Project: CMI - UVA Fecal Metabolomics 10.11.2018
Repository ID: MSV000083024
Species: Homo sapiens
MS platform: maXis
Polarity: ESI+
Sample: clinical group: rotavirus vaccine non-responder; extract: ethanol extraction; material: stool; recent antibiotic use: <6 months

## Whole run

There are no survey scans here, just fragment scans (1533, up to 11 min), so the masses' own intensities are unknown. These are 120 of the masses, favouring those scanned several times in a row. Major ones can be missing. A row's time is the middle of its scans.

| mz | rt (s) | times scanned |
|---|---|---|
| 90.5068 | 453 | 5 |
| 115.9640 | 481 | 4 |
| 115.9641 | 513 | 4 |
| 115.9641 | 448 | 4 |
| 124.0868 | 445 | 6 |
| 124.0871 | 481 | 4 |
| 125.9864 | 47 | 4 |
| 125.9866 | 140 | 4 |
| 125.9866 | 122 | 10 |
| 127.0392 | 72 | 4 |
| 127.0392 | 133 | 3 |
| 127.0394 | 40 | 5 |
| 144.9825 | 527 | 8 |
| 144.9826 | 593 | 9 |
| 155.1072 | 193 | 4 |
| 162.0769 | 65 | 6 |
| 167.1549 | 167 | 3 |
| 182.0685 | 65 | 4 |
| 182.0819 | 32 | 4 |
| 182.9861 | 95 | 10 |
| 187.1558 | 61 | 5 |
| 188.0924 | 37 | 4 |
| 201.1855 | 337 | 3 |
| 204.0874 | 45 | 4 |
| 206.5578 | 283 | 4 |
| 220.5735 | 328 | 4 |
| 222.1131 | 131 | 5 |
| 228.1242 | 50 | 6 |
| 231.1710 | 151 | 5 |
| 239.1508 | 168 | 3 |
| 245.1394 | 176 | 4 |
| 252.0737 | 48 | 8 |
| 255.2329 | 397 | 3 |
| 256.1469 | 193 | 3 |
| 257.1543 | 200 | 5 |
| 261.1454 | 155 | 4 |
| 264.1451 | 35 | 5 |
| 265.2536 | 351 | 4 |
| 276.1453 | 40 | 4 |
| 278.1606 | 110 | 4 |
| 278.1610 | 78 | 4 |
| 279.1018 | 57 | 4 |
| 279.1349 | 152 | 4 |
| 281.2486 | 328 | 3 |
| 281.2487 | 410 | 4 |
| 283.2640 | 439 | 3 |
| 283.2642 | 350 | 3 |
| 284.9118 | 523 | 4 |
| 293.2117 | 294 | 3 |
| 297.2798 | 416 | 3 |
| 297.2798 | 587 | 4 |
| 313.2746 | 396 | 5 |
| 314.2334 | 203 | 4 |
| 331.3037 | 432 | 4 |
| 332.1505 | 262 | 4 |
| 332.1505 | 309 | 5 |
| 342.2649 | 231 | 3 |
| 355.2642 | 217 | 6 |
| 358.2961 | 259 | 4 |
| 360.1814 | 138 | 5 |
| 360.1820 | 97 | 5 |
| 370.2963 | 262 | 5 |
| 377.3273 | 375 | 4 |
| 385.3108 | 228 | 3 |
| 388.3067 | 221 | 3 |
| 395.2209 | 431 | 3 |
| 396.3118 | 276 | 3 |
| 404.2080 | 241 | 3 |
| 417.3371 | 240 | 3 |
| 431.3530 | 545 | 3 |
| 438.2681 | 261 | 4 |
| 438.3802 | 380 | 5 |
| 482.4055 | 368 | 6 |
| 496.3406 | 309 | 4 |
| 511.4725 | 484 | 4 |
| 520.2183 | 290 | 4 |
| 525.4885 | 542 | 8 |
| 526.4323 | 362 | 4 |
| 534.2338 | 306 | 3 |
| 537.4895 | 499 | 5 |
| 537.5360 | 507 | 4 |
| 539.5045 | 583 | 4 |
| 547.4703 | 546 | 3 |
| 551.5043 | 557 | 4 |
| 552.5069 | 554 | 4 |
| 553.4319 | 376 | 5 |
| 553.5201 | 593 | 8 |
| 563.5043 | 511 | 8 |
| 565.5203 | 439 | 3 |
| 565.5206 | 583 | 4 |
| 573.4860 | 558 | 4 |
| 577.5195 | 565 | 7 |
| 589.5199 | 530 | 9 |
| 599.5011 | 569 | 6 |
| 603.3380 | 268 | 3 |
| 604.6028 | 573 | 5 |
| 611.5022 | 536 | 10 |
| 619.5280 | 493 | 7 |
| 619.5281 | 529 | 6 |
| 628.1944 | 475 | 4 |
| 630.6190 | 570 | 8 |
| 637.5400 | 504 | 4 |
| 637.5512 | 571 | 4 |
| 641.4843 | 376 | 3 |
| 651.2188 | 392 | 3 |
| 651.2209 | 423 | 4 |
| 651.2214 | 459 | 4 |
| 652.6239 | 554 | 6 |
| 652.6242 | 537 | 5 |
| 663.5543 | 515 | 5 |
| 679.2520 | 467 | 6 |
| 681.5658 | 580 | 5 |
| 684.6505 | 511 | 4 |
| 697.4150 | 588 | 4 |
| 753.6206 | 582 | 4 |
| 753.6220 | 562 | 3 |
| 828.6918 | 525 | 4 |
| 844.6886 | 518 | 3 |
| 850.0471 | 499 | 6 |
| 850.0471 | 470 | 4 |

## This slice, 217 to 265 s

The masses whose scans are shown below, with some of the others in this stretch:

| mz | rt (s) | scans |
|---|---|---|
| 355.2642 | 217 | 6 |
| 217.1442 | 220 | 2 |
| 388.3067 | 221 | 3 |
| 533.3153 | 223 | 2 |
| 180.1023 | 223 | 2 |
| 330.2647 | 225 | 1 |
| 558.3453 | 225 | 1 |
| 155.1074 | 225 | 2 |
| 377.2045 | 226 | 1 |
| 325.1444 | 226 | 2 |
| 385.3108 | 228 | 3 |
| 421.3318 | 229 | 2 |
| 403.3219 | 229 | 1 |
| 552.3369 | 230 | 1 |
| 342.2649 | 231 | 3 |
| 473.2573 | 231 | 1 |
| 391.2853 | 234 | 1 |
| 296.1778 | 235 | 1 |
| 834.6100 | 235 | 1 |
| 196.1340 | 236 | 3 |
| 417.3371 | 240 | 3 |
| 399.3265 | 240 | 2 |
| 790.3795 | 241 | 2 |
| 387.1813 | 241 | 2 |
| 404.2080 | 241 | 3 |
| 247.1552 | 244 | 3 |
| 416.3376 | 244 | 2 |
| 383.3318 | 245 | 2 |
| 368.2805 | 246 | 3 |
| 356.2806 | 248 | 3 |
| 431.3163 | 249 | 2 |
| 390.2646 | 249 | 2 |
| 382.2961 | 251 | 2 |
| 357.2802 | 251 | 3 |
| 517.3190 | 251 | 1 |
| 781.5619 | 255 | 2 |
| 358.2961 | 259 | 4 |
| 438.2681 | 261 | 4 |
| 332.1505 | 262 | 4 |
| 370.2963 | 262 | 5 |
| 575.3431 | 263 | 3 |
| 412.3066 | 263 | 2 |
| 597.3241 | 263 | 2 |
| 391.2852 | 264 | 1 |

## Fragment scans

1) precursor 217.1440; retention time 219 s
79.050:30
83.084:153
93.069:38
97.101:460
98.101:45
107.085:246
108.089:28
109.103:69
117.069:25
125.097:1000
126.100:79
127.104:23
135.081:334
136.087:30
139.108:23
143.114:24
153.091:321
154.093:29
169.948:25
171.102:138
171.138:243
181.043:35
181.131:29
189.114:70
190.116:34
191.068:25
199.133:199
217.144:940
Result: Ion formula C11H21O4+; adduct and structure open.
Peak formulas, by exact mass: 97.101: C7H13+ | 107.085: C8H11+ | 125.097: C8H13O+ (loss of C3H8O3) | 135.081: C9H11O+ | 153.091: C9H13O2+ | 171.102: C9H15O3+ (loss of C2H6O) | 171.138: C10H19O2+ (loss of CH2O2) | 199.133: C11H19O3+ (loss of H2O) | 217.144: C11H21O4+ precursor

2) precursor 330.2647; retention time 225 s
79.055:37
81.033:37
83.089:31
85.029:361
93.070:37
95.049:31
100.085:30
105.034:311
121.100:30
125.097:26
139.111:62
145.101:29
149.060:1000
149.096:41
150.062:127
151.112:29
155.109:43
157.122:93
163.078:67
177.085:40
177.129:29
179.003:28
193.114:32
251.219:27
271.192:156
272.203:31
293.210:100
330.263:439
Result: Ion formula probably C18H36NO4+. Class: Fatty Acyls.
Peak formulas, by exact mass: 85.029: C4H5O2+ | 105.034: C7H5O+ | 139.111: C9H15O+ | 149.060: C9H9O2+ | 149.096: C10H13O+ | 157.122: C9H17O2+ | 271.192: C15H27O4+ (loss of C3H9N) | 330.263: C18H36NO4+ precursor

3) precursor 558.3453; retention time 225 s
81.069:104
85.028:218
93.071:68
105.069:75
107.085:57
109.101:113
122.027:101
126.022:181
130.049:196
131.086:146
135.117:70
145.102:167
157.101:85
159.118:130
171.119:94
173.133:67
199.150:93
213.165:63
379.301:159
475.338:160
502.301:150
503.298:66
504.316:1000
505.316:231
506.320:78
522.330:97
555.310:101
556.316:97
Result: Ion C29H52NO7S+, likely [M+H]+ of C29H51NO7S; structure open.
Peak formulas, by exact mass: 81.069: C6H9+ | 85.028: C4H5O2+ | 93.071: C7H9+ | 105.069: C8H9+ | 107.085: C8H11+ | 109.101: C8H13+ | 122.027: C3H8NO2S+ | 126.022: C2H8NO3S+ | 130.049: C5H8NO3+ | 131.086: C10H11+ | 135.117: C10H15+ | 145.102: C11H13+ | 157.101: C12H13+ | 159.118: C12H15+ | 173.133: C13H17+ | 213.165: C16H21+ | 379.301: C27H39O+ | 504.316: C29H46NO4S+ (loss of 3 H2O)
Candidates for C29H51NO7S [M+H]+, with the chance of each: CC(CCCC(C)C1CCC2C3C(O)CC4CC(O)CCC4(C)C3CC(O)C12C)C(=O)NCCS(=O)(=O)O, p=40% | CC(CCCC(C)C1CCC2C3C(O)CC4CC(O)CC(O)C4(C)C3CCC12C)C(=O)NCCS(=O)(=O)O, p=6% | other, p=54%

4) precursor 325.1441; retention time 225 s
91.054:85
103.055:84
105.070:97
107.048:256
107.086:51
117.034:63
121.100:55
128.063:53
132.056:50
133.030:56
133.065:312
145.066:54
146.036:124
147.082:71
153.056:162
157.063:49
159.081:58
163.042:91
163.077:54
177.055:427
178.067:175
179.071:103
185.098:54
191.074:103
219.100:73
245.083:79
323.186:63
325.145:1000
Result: Ion C20H21O4+, likely [M+H]+ of C20H20O4; structure open. This scan alone may not settle the call.
Peak formulas, by exact mass: 91.054: C7H7+ | 103.055: C8H7+ | 105.070: C8H9+ | 107.048: C7H7O+ | 107.086: C8H11+ | 117.034: C8H5O+ | 121.100: C9H13+ | 128.063: C10H8+• | 133.065: C9H9O+ | 145.066: C10H9O+ | 146.036: C9H6O2+• | 159.081: C11H11O+ | 177.055: C10H9O3+ | 179.071: C10H11O3+ | 325.145: C20H21O4+ precursor

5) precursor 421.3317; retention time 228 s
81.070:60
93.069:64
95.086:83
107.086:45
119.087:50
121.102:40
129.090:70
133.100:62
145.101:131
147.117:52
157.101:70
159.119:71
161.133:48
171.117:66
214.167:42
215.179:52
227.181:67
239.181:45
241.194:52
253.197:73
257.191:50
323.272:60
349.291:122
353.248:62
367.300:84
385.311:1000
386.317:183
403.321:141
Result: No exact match. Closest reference: cholic acid, CC(CCC(=O)O)C1CCC2C3C(O)CC4CC(O)CCC4(C)C3CC(O)C12C ([M+H-H2O]+ 391.2843), shifted by +30.0470 (+C2H6). Ion formula C26H45O4+. The formula is firmer than the structure.
Peak formulas, by exact mass: 95.086: C7H11+ | 107.086: C8H11+ | 121.102: C9H13+ | 145.101: C11H13+ | 147.117: C11H15+ | 157.101: C12H13+ | 161.133: C12H17+ | 171.117: C13H15+ | 215.179: C16H23+ | 349.291: C26H37+ | 367.300: C26H39O+ (loss of 3 H2O) | 385.311: C26H41O2+ (loss of 2 H2O) | 403.321: C26H43O3+ (loss of H2O)

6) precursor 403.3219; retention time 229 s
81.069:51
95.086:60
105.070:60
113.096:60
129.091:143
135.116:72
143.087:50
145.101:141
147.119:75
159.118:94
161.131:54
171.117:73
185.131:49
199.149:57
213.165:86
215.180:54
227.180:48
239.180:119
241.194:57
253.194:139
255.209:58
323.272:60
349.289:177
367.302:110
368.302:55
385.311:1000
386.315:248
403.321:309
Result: Ion formula C26H43O3+; adduct and structure open. Class: Steroids and steroid derivatives.
Peak formulas, by exact mass: 81.069: C6H9+ | 95.086: C7H11+ | 105.070: C8H9+ | 113.096: C7H13O+ | 129.091: C7H13O2+ | 135.116: C10H15+ | 145.101: C11H13+ | 159.118: C12H15+ | 171.117: C13H15+ | 199.149: C15H19+ | 213.165: C16H21+ | 215.180: C16H23+ | 227.180: C17H23+ | 323.272: C24H35+ | 349.289: C26H37+ (loss of 3 H2O) | 385.311: C26H41O2+ (loss of H2O) | 403.321: C26H43O3+ precursor

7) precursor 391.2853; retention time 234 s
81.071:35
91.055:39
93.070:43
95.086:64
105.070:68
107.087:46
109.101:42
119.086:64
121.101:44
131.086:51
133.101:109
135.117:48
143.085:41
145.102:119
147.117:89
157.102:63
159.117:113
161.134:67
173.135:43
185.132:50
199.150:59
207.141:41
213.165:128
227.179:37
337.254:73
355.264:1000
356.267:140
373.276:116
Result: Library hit: cholic acid; C24H40O5; [M+H-H2O]+; CC(CCC(=O)O)C1CCC2C3C(O)CC4CC(O)CCC4(C)C3CC(O)C12C. Could also be CC(CCC(=O)O)C1CCC2(O)C3C(O)CC4CC(O)CCC4(C)C3CCC12C.
Peak formulas, by exact mass: 81.071: C6H9+ | 91.055: C7H7+ | 93.070: C7H9+ | 95.086: C7H11+ | 105.070: C8H9+ | 107.087: C8H11+ | 109.101: C8H13+ | 119.086: C9H11+ | 121.101: C9H13+ | 131.086: C10H11+ | 133.101: C10H13+ | 135.117: C10H15+ | 143.085: C11H11+ | 145.102: C11H13+ | 147.117: C11H15+ | 157.102: C12H13+ | 159.117: C12H15+ | 185.132: C14H17+ | 199.150: C15H19+ | 213.165: C16H21+ | 227.179: C17H23+ | 337.254: C24H33O+ (loss of 3 H2O) | 355.264: C24H35O2+ (loss of 2 H2O) | 373.276: C24H37O3+ (loss of H2O)

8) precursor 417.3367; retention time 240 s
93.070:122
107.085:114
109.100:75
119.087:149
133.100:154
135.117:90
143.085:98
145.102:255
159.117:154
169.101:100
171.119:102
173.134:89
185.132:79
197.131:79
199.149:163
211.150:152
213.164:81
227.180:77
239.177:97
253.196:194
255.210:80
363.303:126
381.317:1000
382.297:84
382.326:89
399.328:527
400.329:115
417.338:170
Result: Ion formula C27H45O3+; adduct and structure open. Class: Steroids and steroid derivatives.
Peak formulas, by exact mass: 93.070: C7H9+ | 107.085: C8H11+ | 119.087: C9H11+ | 135.117: C10H15+ | 143.085: C11H11+ | 145.102: C11H13+ | 159.117: C12H15+ | 169.101: C13H13+ | 185.132: C14H17+ | 199.149: C15H19+ | 213.164: C16H21+ | 227.180: C17H23+ | 255.210: C19H27+ | 381.317: C27H41O+ (loss of 2 H2O) | 399.328: C27H43O2+ (loss of H2O) | 417.338: C27H45O3+ precursor

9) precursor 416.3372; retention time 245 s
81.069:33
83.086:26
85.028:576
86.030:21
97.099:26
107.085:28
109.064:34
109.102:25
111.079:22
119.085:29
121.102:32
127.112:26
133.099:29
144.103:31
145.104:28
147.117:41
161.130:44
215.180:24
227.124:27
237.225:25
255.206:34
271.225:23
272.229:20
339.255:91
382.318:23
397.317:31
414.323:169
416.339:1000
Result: Level 3: CAR 16:0;O | C23H45NO5 | [M+H]+.
Peak formulas, by exact mass: 81.069: C6H9+ | 83.086: C6H11+ | 85.028: C4H5O2+ | 107.085: C8H11+ | 109.064: C7H9O+ | 109.102: C8H13+ | 119.085: C9H11+ | 121.102: C9H13+ | 127.112: C8H15O+ | 144.103: C7H14NO2+ | 147.117: C11H15+ | 215.180: C16H23+ | 339.255: C20H35O4+ | 416.339: C23H46NO5+ precursor

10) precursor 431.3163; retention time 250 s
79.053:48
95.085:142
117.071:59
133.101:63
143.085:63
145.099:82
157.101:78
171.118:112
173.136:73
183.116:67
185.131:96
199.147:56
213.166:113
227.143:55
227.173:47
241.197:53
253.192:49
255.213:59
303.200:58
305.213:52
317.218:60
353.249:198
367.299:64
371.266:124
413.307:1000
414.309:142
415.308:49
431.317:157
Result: Ion formula C27H43O4+; adduct and structure open.
Peak formulas, by exact mass: 95.085: C7H11+ | 117.071: C9H9+ | 133.101: C10H13+ | 157.101: C12H13+ | 171.118: C13H15+ | 183.116: C14H15+ | 227.143: C16H19O+ | 353.249: C24H33O2+ | 367.299: C26H39O+ (loss of CH2O2 + H2O) | 413.307: C27H41O3+ (loss of H2O) | 431.317: C27H43O4+ precursor

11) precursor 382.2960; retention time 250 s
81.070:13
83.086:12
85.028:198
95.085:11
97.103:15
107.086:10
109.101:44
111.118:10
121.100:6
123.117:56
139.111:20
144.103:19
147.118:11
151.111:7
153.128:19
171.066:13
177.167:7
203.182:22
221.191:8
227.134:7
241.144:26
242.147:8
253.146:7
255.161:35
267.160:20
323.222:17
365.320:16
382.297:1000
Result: acylcarnitine; CAR 15:2; C22H39NO4; [M+H]+.
Peak formulas, by exact mass: 81.070: C6H9+ | 83.086: C6H11+ | 85.028: C4H5O2+ | 95.085: C7H11+ | 107.086: C8H11+ | 109.101: C8H13+ | 111.118: C8H15+ | 123.117: C9H15+ | 144.103: C7H14NO2+ | 153.128: C10H17O+ | 171.066: C8H11O4+ | 241.144: C13H21O4+ | 267.160: C15H23O4+ | 323.222: C19H31O4+ (loss of C3H9N) | 382.297: C22H40NO4+ precursor

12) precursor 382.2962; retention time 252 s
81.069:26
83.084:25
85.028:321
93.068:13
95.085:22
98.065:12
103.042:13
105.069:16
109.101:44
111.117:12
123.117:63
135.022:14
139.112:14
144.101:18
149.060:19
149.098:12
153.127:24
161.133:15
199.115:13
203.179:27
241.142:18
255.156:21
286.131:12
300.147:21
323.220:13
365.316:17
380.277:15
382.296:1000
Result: Ion formula C22H40NO4+; adduct and structure open.
Peak formulas, by exact mass: 81.069: C6H9+ | 85.028: C4H5O2+ | 95.085: C7H11+ | 109.101: C8H13+ | 123.117: C9H15+ | 139.112: C9H15O+ | 149.060: C9H9O2+ | 153.127: C10H17O+ | 161.133: C12H17+ | 382.296: C22H40NO4+ precursor

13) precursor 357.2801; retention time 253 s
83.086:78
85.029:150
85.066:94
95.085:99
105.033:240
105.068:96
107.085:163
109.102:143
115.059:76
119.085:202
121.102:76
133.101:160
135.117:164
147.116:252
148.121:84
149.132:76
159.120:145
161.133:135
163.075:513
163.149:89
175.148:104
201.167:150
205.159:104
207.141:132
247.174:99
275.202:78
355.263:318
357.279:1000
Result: Ion formula C24H37O2+; adduct and structure open. Class: Steroids and steroid derivatives.
Peak formulas, by exact mass: 83.086: C6H11+ | 85.029: C4H5O2+ | 85.066: C5H9O+ | 95.085: C7H11+ | 105.033: C7H5O+ | 107.085: C8H11+ | 119.085: C9H11+ | 121.102: C9H13+ | 133.101: C10H13+ | 135.117: C10H15+ | 149.132: C11H17+ | 161.133: C12H17+ | 163.075: C10H11O2+ | 163.149: C12H19+ | 175.148: C13H19+ | 205.159: C14H21O+ | 275.202: C18H27O2+ (loss of C6H10) | 357.279: C24H37O2+ precursor

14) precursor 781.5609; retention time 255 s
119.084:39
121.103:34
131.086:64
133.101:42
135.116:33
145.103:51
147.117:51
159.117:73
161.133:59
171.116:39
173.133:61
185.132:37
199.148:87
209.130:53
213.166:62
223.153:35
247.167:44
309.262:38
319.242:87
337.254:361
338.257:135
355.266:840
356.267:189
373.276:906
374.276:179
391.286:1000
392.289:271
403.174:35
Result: Ion formula C48H77O8+; adduct and structure open.
Peak formulas, by exact mass: 131.086: C10H11+ | 133.101: C10H13+ | 147.117: C11H15+ | 159.117: C12H15+ | 161.133: C12H17+ | 173.133: C13H17+ | 199.148: C15H19+ | 319.242: C24H31+ | 337.254: C24H33O+ | 373.276: C24H37O3+ | 391.286: C24H39O4+

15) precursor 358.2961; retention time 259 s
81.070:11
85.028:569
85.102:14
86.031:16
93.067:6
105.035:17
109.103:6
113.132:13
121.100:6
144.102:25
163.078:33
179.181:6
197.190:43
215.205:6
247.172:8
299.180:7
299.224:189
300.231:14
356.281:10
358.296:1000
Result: acylcarnitine; CAR 13:0; C20H39NO4; [M+H]+.
Peak formulas, by exact mass: 85.028: C4H5O2+ | 144.102: C7H14NO2+ | 197.190: C13H25O+ | 299.224: C17H31O4+ (loss of C3H9N) | 358.296: C20H40NO4+ precursor

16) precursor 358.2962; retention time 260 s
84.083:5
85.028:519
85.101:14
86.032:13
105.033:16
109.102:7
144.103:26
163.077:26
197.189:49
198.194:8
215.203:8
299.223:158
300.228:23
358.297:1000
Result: Fragments are those of a acylcarnitine. Mass fits CAR 13:0, C20H39NO4, as [M+H]+.
Peak formulas, by exact mass: 85.028: C4H5O2+ | 299.223: C17H31O4+ (loss of C3H9N) | 358.297: C20H40NO4+ precursor

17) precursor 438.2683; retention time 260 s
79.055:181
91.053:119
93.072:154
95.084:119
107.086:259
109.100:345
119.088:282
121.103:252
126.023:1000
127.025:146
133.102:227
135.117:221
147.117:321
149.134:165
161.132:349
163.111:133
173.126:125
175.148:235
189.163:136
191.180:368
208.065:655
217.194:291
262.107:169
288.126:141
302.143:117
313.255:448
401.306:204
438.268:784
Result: Ion formula C24H40NO4S+; adduct and structure open.
Peak formulas, by exact mass: 79.055: C6H7+ | 107.086: C8H11+ | 126.023: C2H8NO3S+ | 133.102: C10H13+ | 135.117: C10H15+ | 147.117: C11H15+ | 149.134: C11H17+ | 161.132: C12H17+ | 163.111: C11H15O+ | 175.148: C13H19+ | 189.163: C14H21+ | 191.180: C14H23+ | 208.065: C7H14NO4S+ | 217.194: C16H25+ | 262.107: C14H16NO4+ | 288.126: C13H22NO4S+ | 302.143: C14H24NO4S+ | 313.255: C19H37OS+ | 438.268: C24H40NO4S+ precursor

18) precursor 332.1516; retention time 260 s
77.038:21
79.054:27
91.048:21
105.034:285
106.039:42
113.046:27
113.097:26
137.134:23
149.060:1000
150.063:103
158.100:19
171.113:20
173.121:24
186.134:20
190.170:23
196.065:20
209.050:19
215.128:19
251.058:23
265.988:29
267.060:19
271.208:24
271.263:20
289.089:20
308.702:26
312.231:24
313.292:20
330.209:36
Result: C18H18O5, seen as [M+NH4]+; assigned to Diethylene glycol dibenzoate, O=C(OCCOCCOC(=O)c1ccccc1)c1ccccc1. Class: Benzene and substituted derivatives.
Peak formulas, by exact mass: 105.034: C7H5O+ benzoyl | 149.060: C9H9O2+ (piece *CCOC(=O)c1ccccc1)
Candidates for C18H18O5 [M+NH4]+, with the chance of each: Diethylene glycol dibenzoate, O=C(OCCOCCOC(=O)c1ccccc1)c1ccccc1, p=92% | other, p=8%

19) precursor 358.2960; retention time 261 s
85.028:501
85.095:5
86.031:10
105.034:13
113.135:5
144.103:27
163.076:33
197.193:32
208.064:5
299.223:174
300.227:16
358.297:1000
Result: Lipid: CAR 13:0 (C20H39NO4, [M+H]+).
Peak formulas, by exact mass: 85.028: C4H5O2+ | 163.076: C10H11O2+ | 299.223: C17H31O4+ (loss of C3H9N) | 358.297: C20H40NO4+ precursor

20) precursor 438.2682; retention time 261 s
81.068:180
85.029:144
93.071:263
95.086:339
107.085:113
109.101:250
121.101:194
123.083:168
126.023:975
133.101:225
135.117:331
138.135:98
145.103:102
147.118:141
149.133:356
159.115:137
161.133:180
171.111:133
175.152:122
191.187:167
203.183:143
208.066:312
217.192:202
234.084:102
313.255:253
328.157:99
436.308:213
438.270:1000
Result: Ion formula C24H40NO4S+; adduct and structure open.
Peak formulas, by exact mass: 85.029: C4H5O2+ | 93.071: C7H9+ | 95.086: C7H11+ | 107.085: C8H11+ | 109.101: C8H13+ | 121.101: C9H13+ | 126.023: C2H8NO3S+ | 133.101: C10H13+ | 135.117: C10H15+ | 149.133: C11H17+ | 161.133: C12H17+ | 175.152: C10H23S+ | 203.183: C12H27S+ | 313.255: C19H37OS+ | 328.157: C16H26NO4S+ | 438.270: C24H40NO4S+ precursor

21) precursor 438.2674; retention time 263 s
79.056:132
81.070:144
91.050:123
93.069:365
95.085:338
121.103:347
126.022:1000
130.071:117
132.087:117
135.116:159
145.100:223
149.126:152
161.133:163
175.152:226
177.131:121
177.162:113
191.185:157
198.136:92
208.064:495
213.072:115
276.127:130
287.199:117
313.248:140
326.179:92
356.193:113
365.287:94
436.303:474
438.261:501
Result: Fragments with one fitting formula: 161.133 C12H17+, 135.116 C10H15+, 81.070 C6H9+.

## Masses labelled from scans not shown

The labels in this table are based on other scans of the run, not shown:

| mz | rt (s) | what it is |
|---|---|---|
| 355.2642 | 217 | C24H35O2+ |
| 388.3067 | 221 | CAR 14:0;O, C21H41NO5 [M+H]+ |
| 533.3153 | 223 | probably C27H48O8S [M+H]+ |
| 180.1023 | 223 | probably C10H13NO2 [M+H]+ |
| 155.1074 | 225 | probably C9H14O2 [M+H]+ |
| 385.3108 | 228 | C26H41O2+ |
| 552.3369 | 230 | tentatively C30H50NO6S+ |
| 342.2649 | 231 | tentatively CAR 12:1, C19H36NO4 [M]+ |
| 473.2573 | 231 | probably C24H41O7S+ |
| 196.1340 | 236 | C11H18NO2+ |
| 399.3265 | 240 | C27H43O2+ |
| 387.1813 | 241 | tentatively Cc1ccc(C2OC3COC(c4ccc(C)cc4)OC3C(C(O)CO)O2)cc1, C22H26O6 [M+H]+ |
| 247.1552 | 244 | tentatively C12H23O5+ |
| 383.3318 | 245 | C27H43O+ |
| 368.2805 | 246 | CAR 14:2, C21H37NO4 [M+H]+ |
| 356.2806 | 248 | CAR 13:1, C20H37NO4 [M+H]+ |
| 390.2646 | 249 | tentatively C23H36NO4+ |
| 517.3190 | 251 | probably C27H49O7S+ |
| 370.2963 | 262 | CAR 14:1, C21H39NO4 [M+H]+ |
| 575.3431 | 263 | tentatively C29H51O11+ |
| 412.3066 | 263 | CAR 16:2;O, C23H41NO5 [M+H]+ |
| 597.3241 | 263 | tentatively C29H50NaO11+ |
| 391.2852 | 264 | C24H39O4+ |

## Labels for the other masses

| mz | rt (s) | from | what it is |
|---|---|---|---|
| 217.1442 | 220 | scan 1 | C11H21O4+ |
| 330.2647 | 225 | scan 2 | tentatively C18H36NO4+ |
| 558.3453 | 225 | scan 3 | probably C29H51NO7S [M+H]+ |
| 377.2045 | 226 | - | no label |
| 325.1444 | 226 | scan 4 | probably C20H20O4 [M+H]+ |
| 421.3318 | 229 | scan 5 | C26H45O4+ |
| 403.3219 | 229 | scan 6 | C26H43O3+ |
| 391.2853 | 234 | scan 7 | putatively cholic acid or an isomer, C24H40O5 [M+H-H2O]+ |
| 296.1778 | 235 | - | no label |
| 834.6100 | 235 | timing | probably [2M+NH4]+ of the molecule that gives 391.2853 (putatively cholic acid or an isomer) |
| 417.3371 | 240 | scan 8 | C27H45O3+ |
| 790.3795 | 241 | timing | probably [2M+NH4]+ of the molecule that gives 387.1813 (C22H26O6) |
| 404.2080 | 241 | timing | probably [M+NH4]+ of the molecule that gives 387.1813 (C22H26O6) |
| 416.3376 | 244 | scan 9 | CAR 16:0;O, C23H45NO5 [M+H]+ |
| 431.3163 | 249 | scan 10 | C27H43O4+ |
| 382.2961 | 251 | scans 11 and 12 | CAR 15:2, C22H39NO4 [M+H]+ |
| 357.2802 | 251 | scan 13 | C24H37O2+ |
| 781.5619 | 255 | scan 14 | C48H77O8+ |
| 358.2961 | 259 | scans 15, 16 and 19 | CAR 13:0, C20H39NO4 [M+H]+ |
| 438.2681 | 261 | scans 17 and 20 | C24H40NO4S+ |
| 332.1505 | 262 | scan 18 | Diethylene glycol dibenzoate, C18H18O5 [M+NH4]+, usually a lab contaminant |

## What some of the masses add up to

- At 234 s, 2 masses probably come from one molecule, putatively cholic acid or an isomer (C24H40O5): 391.2853 [M+H-H2O]+ and 834.6100 [2M+NH4]+.
- At 241 s, 3 masses probably come from one molecule, tentatively Cc1ccc(C2OC3COC(c4ccc(C)cc4)OC3C(C(O)CO)O2)cc1 (C22H26O6): 387.1813 [M+H]+, 404.2080 [M+NH4]+ and 790.3795 [2M+NH4]+.